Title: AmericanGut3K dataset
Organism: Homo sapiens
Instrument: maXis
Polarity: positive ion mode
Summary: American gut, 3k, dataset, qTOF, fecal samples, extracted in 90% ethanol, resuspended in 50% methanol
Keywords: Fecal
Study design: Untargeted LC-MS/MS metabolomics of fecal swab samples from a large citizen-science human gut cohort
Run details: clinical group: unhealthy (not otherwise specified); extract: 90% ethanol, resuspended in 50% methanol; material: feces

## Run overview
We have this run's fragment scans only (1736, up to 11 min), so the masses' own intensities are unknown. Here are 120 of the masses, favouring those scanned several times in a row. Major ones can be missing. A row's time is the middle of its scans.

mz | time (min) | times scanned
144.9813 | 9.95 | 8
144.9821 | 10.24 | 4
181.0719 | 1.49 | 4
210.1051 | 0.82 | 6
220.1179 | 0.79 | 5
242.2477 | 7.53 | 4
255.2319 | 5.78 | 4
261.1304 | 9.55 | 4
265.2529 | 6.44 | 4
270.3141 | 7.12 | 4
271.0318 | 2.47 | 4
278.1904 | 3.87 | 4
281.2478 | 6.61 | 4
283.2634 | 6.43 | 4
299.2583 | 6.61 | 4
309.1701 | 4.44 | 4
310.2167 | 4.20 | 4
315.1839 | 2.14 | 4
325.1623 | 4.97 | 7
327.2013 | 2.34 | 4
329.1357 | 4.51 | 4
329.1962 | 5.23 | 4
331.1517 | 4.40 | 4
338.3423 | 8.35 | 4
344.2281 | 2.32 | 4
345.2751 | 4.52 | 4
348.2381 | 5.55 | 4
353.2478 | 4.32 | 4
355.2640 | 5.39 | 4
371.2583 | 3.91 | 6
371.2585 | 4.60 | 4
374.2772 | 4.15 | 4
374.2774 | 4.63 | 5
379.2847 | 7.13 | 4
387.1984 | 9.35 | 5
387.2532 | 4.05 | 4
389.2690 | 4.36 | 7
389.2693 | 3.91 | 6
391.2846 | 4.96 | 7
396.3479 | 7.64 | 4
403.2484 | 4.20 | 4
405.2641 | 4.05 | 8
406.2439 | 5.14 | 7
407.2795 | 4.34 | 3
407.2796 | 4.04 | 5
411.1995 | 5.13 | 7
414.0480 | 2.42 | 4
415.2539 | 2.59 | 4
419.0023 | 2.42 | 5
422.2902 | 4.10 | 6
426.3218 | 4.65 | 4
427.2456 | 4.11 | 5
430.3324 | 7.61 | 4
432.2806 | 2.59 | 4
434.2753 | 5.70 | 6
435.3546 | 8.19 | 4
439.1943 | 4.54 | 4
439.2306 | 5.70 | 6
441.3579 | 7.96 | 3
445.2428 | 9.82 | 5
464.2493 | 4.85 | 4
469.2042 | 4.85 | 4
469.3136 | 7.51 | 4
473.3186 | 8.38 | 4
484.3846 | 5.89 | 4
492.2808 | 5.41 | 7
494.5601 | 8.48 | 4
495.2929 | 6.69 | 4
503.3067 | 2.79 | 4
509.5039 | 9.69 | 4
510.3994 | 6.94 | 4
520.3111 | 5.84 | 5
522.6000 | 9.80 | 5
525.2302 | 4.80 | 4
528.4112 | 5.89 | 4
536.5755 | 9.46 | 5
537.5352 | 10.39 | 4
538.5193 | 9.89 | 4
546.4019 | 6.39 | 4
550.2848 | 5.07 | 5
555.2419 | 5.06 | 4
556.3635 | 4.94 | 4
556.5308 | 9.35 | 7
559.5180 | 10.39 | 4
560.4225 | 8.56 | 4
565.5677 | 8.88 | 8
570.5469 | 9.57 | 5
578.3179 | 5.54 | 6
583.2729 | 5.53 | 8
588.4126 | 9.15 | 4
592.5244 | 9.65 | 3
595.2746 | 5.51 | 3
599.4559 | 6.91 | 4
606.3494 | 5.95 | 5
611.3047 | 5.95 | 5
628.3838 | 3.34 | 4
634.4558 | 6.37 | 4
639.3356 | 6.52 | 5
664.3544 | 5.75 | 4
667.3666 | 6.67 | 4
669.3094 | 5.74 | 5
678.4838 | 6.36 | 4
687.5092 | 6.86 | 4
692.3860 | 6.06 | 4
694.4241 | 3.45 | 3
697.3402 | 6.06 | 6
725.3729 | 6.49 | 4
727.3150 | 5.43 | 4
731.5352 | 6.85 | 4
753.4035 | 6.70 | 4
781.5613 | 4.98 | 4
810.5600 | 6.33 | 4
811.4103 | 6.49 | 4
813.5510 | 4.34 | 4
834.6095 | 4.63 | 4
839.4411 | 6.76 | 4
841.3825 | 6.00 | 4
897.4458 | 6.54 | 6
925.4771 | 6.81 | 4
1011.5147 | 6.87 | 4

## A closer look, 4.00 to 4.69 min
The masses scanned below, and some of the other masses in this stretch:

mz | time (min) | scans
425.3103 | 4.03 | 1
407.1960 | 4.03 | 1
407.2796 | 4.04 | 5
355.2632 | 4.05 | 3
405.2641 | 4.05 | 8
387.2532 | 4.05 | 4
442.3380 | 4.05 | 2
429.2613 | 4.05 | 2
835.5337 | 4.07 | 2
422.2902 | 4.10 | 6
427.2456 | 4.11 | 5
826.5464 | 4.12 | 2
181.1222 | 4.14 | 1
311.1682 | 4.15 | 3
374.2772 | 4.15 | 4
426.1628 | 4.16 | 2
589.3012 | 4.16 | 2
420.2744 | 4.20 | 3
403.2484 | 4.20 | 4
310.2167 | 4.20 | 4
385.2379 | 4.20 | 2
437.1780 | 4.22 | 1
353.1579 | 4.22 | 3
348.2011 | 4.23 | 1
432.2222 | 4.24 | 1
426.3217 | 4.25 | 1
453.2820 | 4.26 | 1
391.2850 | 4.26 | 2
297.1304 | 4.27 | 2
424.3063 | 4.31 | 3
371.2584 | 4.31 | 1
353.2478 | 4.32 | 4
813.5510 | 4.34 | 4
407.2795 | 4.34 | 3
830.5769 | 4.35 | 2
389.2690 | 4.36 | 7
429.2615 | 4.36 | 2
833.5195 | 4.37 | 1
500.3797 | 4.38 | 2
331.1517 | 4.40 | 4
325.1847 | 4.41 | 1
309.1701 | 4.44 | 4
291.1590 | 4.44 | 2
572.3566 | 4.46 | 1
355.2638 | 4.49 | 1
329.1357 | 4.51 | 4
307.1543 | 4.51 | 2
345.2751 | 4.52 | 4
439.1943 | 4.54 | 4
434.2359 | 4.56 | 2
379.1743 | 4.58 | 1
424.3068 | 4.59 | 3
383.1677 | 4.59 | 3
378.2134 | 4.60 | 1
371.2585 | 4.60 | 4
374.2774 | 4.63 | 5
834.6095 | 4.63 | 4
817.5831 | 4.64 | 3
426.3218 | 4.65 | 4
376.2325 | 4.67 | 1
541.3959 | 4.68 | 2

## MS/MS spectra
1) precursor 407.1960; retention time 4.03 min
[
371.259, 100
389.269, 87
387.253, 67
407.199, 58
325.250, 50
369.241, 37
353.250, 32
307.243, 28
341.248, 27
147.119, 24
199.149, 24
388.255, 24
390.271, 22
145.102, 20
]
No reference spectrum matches. Formula: undetermined.

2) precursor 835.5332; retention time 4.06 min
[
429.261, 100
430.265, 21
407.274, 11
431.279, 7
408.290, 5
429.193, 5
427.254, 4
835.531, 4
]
The ion is C48H76NaO10+. A better scan would help confirm this.

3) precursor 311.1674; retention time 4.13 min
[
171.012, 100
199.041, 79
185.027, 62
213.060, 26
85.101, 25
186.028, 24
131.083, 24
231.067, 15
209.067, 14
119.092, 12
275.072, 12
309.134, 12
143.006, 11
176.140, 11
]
Tentative composition C17H27O3S+. A better scan would help confirm this.

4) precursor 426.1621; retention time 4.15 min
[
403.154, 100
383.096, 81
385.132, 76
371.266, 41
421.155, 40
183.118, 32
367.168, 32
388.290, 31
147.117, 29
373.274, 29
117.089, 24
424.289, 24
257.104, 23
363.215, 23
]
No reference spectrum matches. Formula: undetermined. Small ions: 147.117 C11H15+.

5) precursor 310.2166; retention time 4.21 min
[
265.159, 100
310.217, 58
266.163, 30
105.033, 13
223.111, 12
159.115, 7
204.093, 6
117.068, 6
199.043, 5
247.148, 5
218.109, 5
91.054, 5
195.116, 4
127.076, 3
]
The ion is C21H28NO+. A better scan would help confirm this.

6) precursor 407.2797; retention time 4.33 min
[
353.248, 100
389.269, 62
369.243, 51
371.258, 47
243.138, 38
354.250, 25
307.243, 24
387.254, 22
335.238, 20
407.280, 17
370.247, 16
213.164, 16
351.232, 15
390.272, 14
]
Neutral losses: H2O (water) to 389.269, H4O2 (two waters) to 371.258. Tentative: 3-alpha-7-beta-12-keto (C24H38O5, [M+H]+), CC(CCC(=O)O)C1CCC2C3C(O)CC4CC(O)CCC4(C)C3CC(=O)C12C, or a close isomer.

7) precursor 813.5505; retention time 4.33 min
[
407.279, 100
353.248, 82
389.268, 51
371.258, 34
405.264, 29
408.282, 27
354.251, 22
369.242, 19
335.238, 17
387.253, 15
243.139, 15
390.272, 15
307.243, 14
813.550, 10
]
Elutes with scan 6, and the two masses fit one molecule, C24H38O5, as [M+H]+ there and [2M+H]+ here. So this ion is probably C48H77O10+.

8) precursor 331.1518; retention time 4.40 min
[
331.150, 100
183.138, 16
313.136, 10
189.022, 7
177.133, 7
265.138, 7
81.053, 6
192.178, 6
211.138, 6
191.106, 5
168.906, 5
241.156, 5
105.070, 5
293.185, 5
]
The ion is C17H24NaO5+. This ion alone may not settle the call.

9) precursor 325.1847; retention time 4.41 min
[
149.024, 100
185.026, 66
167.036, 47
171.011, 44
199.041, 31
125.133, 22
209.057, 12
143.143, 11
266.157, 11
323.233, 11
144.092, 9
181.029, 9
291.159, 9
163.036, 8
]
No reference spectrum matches. Formula: undetermined. Small ions: 143.143 C9H19O+, 125.133 C9H17+.

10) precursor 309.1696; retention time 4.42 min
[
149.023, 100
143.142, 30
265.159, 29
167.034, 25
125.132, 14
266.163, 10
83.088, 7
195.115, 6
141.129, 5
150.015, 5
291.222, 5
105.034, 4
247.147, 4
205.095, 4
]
Tentative composition C17H25O5+. This ion alone may not settle the call.

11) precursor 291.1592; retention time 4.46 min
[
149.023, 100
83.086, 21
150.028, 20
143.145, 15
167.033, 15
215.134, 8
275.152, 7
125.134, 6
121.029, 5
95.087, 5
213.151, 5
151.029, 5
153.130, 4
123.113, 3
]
Assigned product ions: 167.033 C8H7O4+, 149.023 C8H5O3+, 121.029 C7H5O2+, 83.086 C6H11+. Ion C17H23O4+, likely [M+H]+ of C17H22O4; structure open. Likely class: Benzene and substituted derivatives.

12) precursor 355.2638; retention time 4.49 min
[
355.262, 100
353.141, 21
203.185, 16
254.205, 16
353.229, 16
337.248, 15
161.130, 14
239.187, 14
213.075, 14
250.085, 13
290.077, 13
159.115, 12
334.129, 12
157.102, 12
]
The ion is C24H35O2+. A better scan would help confirm this. Much of the strong signal is not assigned to this ion.

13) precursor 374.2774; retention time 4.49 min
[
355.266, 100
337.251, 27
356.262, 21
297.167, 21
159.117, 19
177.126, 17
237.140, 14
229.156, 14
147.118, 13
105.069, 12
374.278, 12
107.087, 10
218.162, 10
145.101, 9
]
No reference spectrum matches. Formula: undetermined. Small ions: 159.117 C12H15+, 145.101 C11H13+, 105.069 C8H9+.

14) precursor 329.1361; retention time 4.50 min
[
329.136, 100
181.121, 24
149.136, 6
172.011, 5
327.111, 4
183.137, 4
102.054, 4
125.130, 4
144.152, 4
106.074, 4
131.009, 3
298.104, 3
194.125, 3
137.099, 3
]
The ion is C17H22NaO5+. This ion alone may not settle the call.

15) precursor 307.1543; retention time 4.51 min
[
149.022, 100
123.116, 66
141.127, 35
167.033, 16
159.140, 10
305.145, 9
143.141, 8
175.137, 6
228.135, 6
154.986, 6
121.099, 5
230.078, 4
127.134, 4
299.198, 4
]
Ion C17H23O5+, likely [M+H]+ of C17H22O5; structure open.

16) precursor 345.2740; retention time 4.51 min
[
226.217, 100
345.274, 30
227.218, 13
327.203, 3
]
Tentatively CCCCCCCCCCCC(=O)NCCN(CCO)CC(=O)O or a related isomer (C18H36N2O4, [M+H]+). A better scan would help confirm this.

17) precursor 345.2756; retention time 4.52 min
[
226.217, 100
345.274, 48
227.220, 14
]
[M+H]+ of C18H36N2O4; probably CCCCCCCCCCCC(=O)NCCN(CCO)CC(=O)O or a near isomer. Likely class: Carboxylic acids and derivatives.

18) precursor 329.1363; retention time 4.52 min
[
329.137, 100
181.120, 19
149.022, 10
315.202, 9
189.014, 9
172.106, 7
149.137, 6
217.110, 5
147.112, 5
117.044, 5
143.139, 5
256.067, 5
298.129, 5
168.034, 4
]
Comes out with scan 15, and the two masses fit one molecule, C17H22O5, as [M+H]+ there and [M+Na]+ here. So this ion is probably C17H22NaO5+.

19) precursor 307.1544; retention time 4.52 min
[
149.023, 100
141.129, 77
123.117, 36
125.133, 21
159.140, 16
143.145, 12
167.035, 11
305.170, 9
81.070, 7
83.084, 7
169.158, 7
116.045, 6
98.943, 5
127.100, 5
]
Fragments: 149.023 C8H5O3+, 125.133 C9H17+, 123.117 C9H15+. Ion C17H23O5+, likely [M+H]+ of C17H22O5; structure open.
Ranked candidates for C17H22O5 [M+H]+:
0.39 2-(4-methyl-7-oxooctoxy)carbonylbenzoic acid, CC(=O)CCC(C)CCCOC(=O)c1ccccc1C(=O)O
0.61 something else

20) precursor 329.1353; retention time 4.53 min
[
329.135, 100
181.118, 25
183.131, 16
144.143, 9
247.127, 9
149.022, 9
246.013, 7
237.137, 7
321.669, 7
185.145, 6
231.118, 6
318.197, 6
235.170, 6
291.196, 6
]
Appears at about the same time as scan 15, and together they fit one molecule, C17H22O5, as [M+H]+ there and [M+Na]+ here. The ion is then C17H22NaO5+.

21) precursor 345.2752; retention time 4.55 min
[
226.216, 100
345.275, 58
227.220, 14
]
[M+H]+ of C18H36N2O4; probably CCCCCCCCCCCC(=O)NCCN(CCO)CC(=O)O or a near isomer. Likely class: Carboxylic acids and derivatives.

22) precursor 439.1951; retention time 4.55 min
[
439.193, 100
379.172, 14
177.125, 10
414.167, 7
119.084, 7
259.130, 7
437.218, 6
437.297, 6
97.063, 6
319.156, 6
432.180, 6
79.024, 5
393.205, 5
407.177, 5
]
Tentative composition C20H32NaO9+. A better scan would help confirm this.

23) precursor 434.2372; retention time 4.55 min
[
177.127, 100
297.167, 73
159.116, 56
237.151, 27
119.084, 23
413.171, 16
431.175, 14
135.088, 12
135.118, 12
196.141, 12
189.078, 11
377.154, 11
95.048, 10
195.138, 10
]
Tentative composition C20H36NO9+. A better scan would help confirm this.

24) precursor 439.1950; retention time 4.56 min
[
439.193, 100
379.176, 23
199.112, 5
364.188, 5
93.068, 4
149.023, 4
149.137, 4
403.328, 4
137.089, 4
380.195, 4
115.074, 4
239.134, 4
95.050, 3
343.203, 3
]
Tentative composition C20H32NaO9+. A better scan would help confirm this.

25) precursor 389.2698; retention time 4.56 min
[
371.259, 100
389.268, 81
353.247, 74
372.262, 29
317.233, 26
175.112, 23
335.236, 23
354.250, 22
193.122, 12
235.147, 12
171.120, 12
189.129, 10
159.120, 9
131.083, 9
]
This mass peaks at the same time as that of scan 6, and the two masses fit one molecule, C24H38O5, as [M+H]+ there and [M+H-H2O]+ here. That would make the ion C24H37O4+.
Ranked candidates for C24H36O4 [M+H]+:
0.25 3,12-Diketocholanic acid, CC(CCC(=O)O)C1CCC2C3CCC4CC(=O)CCC4(C)C3CC(=O)C12C
0.05 3beta-Hydroxy-11-oxo-5beta-chol-8-en-24-oic Acid, CC(CCC(=O)O)C1CCC2C3=C(C(=O)CC21C)C1(C)CCC(O)CC1CC3
0.04 7alpha-hydroxy-3-oxochol-4-en-24-oate, CC(CCC(=O)O)C1CCC2C3C(O)CC4=CC(=O)CCC4(C)C3CCC12C
0.66 something else

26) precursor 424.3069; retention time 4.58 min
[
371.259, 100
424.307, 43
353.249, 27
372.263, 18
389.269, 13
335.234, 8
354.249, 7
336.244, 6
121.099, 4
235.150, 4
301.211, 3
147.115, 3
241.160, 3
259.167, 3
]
The ion is C24H42NO5+. Likely class: Steroids and steroid derivatives. A better scan would help confirm this.
Ranked candidates for C24H38O5 [M+NH4]+:
0.24 3-alpha-7-beta-12-keto, CC(CCC(=O)O)C1CCC2C3C(O)CC4CC(O)CCC4(C)C3CC(=O)C12C
0.18 7-Ketodeoxycholic acid, CC(CCC(=O)O)C1CCC2C3C(=O)CC4CC(O)CCC4(C)C3CC(O)C12C
0.05 3beta,7alpha,12alpha-Trihydroxychol-5-en-24-oic Acid, CC(CCC(=O)O)C1CCC2C3C(O)C=C4CC(O)CCC4(C)C3CC(O)C12C
0.04 3-Dehydrocholic acid, CC(CCC(=O)O)C1CCC2C3C(O)CC4CC(=O)CCC4(C)C3CC(O)C12C
0.03 CC(CCC(=O)O)C1CCC2C3C(=O)CC4CCCC(O)C4(C)C3CC(O)C12C
0.46 something else

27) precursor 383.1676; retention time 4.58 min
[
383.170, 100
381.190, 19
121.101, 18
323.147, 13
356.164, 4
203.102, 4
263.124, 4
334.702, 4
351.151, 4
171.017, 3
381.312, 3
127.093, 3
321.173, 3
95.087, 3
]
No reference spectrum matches. Formula: undetermined. Neutral losses: C2H4O2 to 323.147.

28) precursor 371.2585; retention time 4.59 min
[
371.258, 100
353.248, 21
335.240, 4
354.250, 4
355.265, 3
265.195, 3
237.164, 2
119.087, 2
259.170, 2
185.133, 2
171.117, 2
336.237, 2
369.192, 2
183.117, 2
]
Assigned product ions: 265.195 C20H25+, 237.164 C18H21+. The ion is C24H35O3+. May be an in-source fragment.

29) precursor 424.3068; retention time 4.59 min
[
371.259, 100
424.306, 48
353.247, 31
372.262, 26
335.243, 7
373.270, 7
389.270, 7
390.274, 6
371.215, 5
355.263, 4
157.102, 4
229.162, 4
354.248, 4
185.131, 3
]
Assigned ions: 353.247 C24H33O2+, 157.102 C12H13+. The ion is C24H42NO5+.

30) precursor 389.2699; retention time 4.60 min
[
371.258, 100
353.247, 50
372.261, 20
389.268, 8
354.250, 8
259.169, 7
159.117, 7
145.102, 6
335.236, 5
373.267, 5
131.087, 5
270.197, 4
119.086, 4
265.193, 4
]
This mass peaks at the same time as that of scan 6, and together they fit one molecule, C24H38O5, as [M+H]+ there and [M+H-H2O]+ here. That would make the ion C24H37O4+.
Ranked candidates:
0.11 3beta,7alpha,12alpha-Trihydroxychol-5-en-24-oic Acid, CC(CCC(=O)O)C1CCC2C3C(O)C=C4CC(O)CCC4(C)C3CC(O)C12C as [M+H-H2O]+
0.05 CC(CCC(=O)O)C1CCC2C3C(O)C(O)C4CC(O)CCC4(C)C3CC(O)C12C as [M+H-2H2O]+
0.04 CC(CCC(=O)O)C1CCC2C3C(=O)C(O)C4CC(O)CCC4(C)C3CCC12C as [M+H-H2O]+
0.80 something else

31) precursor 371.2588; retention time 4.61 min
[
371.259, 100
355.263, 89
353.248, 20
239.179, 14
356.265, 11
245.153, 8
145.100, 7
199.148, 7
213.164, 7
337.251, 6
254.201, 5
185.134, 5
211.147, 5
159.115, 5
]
Assigned product ions: 353.248 C24H33O2+, 239.179 C18H23+. The ion is C24H35O3+. May be an in-source fragment.

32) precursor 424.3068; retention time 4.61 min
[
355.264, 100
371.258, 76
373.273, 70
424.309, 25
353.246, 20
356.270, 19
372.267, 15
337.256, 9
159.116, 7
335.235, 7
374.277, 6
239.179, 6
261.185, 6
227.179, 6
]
Assigned ions: 371.258 C24H35O3+, 261.185 C17H25O2+, 159.116 C12H15+. Tentative composition C24H42NO5+.

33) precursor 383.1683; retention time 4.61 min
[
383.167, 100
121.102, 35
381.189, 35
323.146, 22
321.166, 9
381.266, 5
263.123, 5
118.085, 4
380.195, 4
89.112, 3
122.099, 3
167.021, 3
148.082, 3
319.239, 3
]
Tentative composition C17H28NaO8+. A better scan would help confirm this.

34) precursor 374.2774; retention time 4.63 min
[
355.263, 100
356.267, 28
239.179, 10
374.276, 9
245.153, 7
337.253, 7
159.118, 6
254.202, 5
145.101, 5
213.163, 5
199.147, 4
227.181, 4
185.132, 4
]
Tentative composition C24H37O3+. The selected precursor is its M+1 isotope peak.

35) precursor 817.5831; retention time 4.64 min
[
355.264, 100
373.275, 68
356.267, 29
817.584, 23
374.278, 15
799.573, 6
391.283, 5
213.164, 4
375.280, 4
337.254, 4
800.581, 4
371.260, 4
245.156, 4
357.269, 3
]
Fragment formulas: 799.573 C48H79O9+, 391.283 C24H39O4+, 355.264 C24H35O2+, 213.164 C16H21+. The ion is C48H81O10+.

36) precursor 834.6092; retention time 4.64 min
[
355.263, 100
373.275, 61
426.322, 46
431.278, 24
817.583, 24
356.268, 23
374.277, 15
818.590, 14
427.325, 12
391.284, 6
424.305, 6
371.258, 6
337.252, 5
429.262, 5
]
Peaks explained: 817.583 C48H81O10+, 431.278 C26H39O5+, 426.322 C24H44NO5+, 355.263 C24H35O2+. The ion is C48H84NO10+.

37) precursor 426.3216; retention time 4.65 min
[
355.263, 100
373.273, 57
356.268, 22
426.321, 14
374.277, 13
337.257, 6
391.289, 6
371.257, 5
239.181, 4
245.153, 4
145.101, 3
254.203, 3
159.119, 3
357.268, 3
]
Assigned ions: 373.273 C24H37O3+, 355.263 C24H35O2+. [M+NH4]+, C24H40O5, CC(CCC(=O)O)C1CCC2C3C(O)CC4CC(O)CCC4(C)C3CC(O)C12C, cholic acid [level 2] A positional isomer or stereoisomer could give the same spectrum.

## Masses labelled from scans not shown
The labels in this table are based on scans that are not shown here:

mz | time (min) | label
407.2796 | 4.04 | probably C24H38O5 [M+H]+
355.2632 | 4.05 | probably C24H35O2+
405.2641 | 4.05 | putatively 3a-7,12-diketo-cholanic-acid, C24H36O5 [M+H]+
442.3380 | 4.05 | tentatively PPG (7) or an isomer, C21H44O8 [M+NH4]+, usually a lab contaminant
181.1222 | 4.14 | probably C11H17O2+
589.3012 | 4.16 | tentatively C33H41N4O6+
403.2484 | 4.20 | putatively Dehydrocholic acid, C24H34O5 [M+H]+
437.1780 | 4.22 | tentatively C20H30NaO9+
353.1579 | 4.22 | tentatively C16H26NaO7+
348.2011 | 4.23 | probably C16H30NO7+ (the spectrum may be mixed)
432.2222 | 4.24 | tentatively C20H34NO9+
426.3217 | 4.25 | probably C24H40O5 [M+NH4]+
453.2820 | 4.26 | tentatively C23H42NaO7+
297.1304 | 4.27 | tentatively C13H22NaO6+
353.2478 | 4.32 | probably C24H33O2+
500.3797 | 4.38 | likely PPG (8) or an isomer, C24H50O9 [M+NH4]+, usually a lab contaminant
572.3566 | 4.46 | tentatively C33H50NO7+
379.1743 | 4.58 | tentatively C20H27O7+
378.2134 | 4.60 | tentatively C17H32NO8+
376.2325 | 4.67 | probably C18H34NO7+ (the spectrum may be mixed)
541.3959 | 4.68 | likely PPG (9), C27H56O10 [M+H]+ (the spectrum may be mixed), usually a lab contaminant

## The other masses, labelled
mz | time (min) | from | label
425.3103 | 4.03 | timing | probably [M+H]+ of the molecule that gives 442.3380 (tentatively PPG (7) or an isomer), usually a lab contaminant
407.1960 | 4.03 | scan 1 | no label
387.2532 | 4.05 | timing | probably [M+H-H2O]+ of the molecule that gives 405.2641 (putatively 3a-7,12-diketo-cholanic-acid)
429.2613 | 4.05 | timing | probably [M+Na]+ of the molecule that gives 407.2796 (C24H38O5)
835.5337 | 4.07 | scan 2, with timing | probably [2M+Na]+ of the molecule that gives 407.2796 (C24H38O5)
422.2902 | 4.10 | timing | probably [M+NH4]+ of the molecule that gives 405.2641 (putatively 3a-7,12-diketo-cholanic-acid)
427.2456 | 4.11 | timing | probably [M+Na]+ of the molecule that gives 405.2641 (putatively 3a-7,12-diketo-cholanic-acid)
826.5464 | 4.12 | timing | probably [2M+NH4]+ of the molecule that gives 405.2641 (putatively 3a-7,12-diketo-cholanic-acid)
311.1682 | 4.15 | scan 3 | tentatively C17H27O3S+
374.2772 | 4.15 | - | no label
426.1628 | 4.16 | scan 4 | no label
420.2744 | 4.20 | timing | probably [M+NH4]+ of the molecule that gives 403.2484 (putatively Dehydrocholic acid)
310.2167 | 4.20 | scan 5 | probably C21H28NO+
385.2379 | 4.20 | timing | probably [M+H-H2O]+ of the molecule that gives 403.2484 (putatively Dehydrocholic acid)
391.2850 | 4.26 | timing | probably [M+H-H2O]+ of the molecule that gives 426.3217 (C24H40O5)
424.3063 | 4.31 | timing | probably [M+NH4]+ of the molecule that gives 407.2795 (tentatively 3-alpha-7-beta-12-keto or an isomer)
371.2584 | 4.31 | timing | probably [M+H-2H2O]+ of the molecule that gives 407.2795 (tentatively 3-alpha-7-beta-12-keto or an isomer)
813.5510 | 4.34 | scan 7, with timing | probably [2M+H]+ of the molecule that gives 407.2795 (tentatively 3-alpha-7-beta-12-keto or an isomer)
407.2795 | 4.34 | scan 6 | tentatively 3-alpha-7-beta-12-keto or an isomer, C24H38O5 [M+H]+
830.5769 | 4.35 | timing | probably [2M+NH4]+ of the molecule that gives 407.2795 (tentatively 3-alpha-7-beta-12-keto or an isomer)
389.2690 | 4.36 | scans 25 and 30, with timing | probably [M+H-H2O]+ of the molecule that gives 407.2795 (tentatively 3-alpha-7-beta-12-keto or an isomer)
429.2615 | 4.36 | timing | probably [M+Na]+ of the molecule that gives 407.2795 (tentatively 3-alpha-7-beta-12-keto or an isomer)
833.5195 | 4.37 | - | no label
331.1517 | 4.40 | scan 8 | probably C17H24NaO5+
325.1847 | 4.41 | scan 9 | no label
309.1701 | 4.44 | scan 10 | tentatively C17H25O5+
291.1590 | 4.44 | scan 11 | probably C17H22O4 [M+H]+
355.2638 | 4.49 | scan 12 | probably C24H35O2+ (the spectrum may be mixed)
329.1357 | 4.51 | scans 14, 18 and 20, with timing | probably [M+Na]+ of the molecule that gives 307.1543 (C17H22O5)
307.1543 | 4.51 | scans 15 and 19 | probably C17H22O5 [M+H]+
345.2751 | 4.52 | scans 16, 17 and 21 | likely CCCCCCCCCCCC(=O)NCCN(CCO)CC(=O)O or an isomer, C18H36N2O4 [M+H]+, usually a lab contaminant
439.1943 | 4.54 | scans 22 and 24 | tentatively C20H32NaO9+
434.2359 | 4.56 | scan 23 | tentatively C20H36NO9+
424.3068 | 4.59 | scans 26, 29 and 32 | probably C24H42NO5+
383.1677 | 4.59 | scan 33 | tentatively C17H28NaO8+
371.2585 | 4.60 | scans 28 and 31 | probably C24H35O3+
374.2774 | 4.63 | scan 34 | perhaps an isotope peak of C24H37O3+
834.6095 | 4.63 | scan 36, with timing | probably [2M+NH4]+ of the molecule that gives 426.3218 (putatively cholic acid)
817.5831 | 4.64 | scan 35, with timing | probably [2M+H]+ of the molecule that gives 426.3218 (putatively cholic acid)
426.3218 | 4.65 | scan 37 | putatively cholic acid, C24H40O5 [M+NH4]+

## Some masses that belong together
- At 4.04 min, 3 masses probably come from one molecule, C24H38O5: 407.2796 [M+H]+, 429.2613 [M+Na]+ and 835.5337 [2M+Na]+.
- At 4.05 min, 5 masses probably come from one molecule, putatively 3a-7,12-diketo-cholanic-acid (C24H36O5): 405.2641 [M+H]+, 427.2456 [M+Na]+, 422.2902 [M+NH4]+, 387.2532 [M+H-H2O]+ and 826.5464 [2M+NH4]+.
- At 4.05 min, 2 masses probably come from one molecule, tentatively PPG (7) or an isomer (C21H44O8), usually a lab contaminant: 442.3380 [M+NH4]+ and 425.3103 [M+H]+.
- At 4.20 min, 3 masses probably come from one molecule, putatively Dehydrocholic acid (C24H34O5): 403.2484 [M+H]+, 420.2744 [M+NH4]+ and 385.2379 [M+H-H2O]+.
- At 4.25 min, 2 masses probably come from one molecule, C24H40O5: 426.3217 [M+NH4]+ and 391.2850 [M+H-H2O]+.
- At 4.34 min, 7 masses probably come from one molecule, tentatively 3-alpha-7-beta-12-keto or an isomer (C24H38O5): 407.2795 [M+H]+, 429.2615 [M+Na]+, 424.3063 [M+NH4]+, 389.2690 [M+H-H2O]+, 371.2584 [M+H-2H2O]+, 813.5510 [2M+H]+ and 830.5769 [2M+NH4]+.
- At 4.51 min, 2 masses probably come from one molecule, C17H22O5: 307.1543 [M+H]+ and 329.1357 [M+Na]+.
- At 4.65 min, 3 masses probably come from one molecule, putatively cholic acid (C24H40O5): 426.3218 [M+NH4]+, 817.5831 [2M+H]+ and 834.6095 [2M+NH4]+.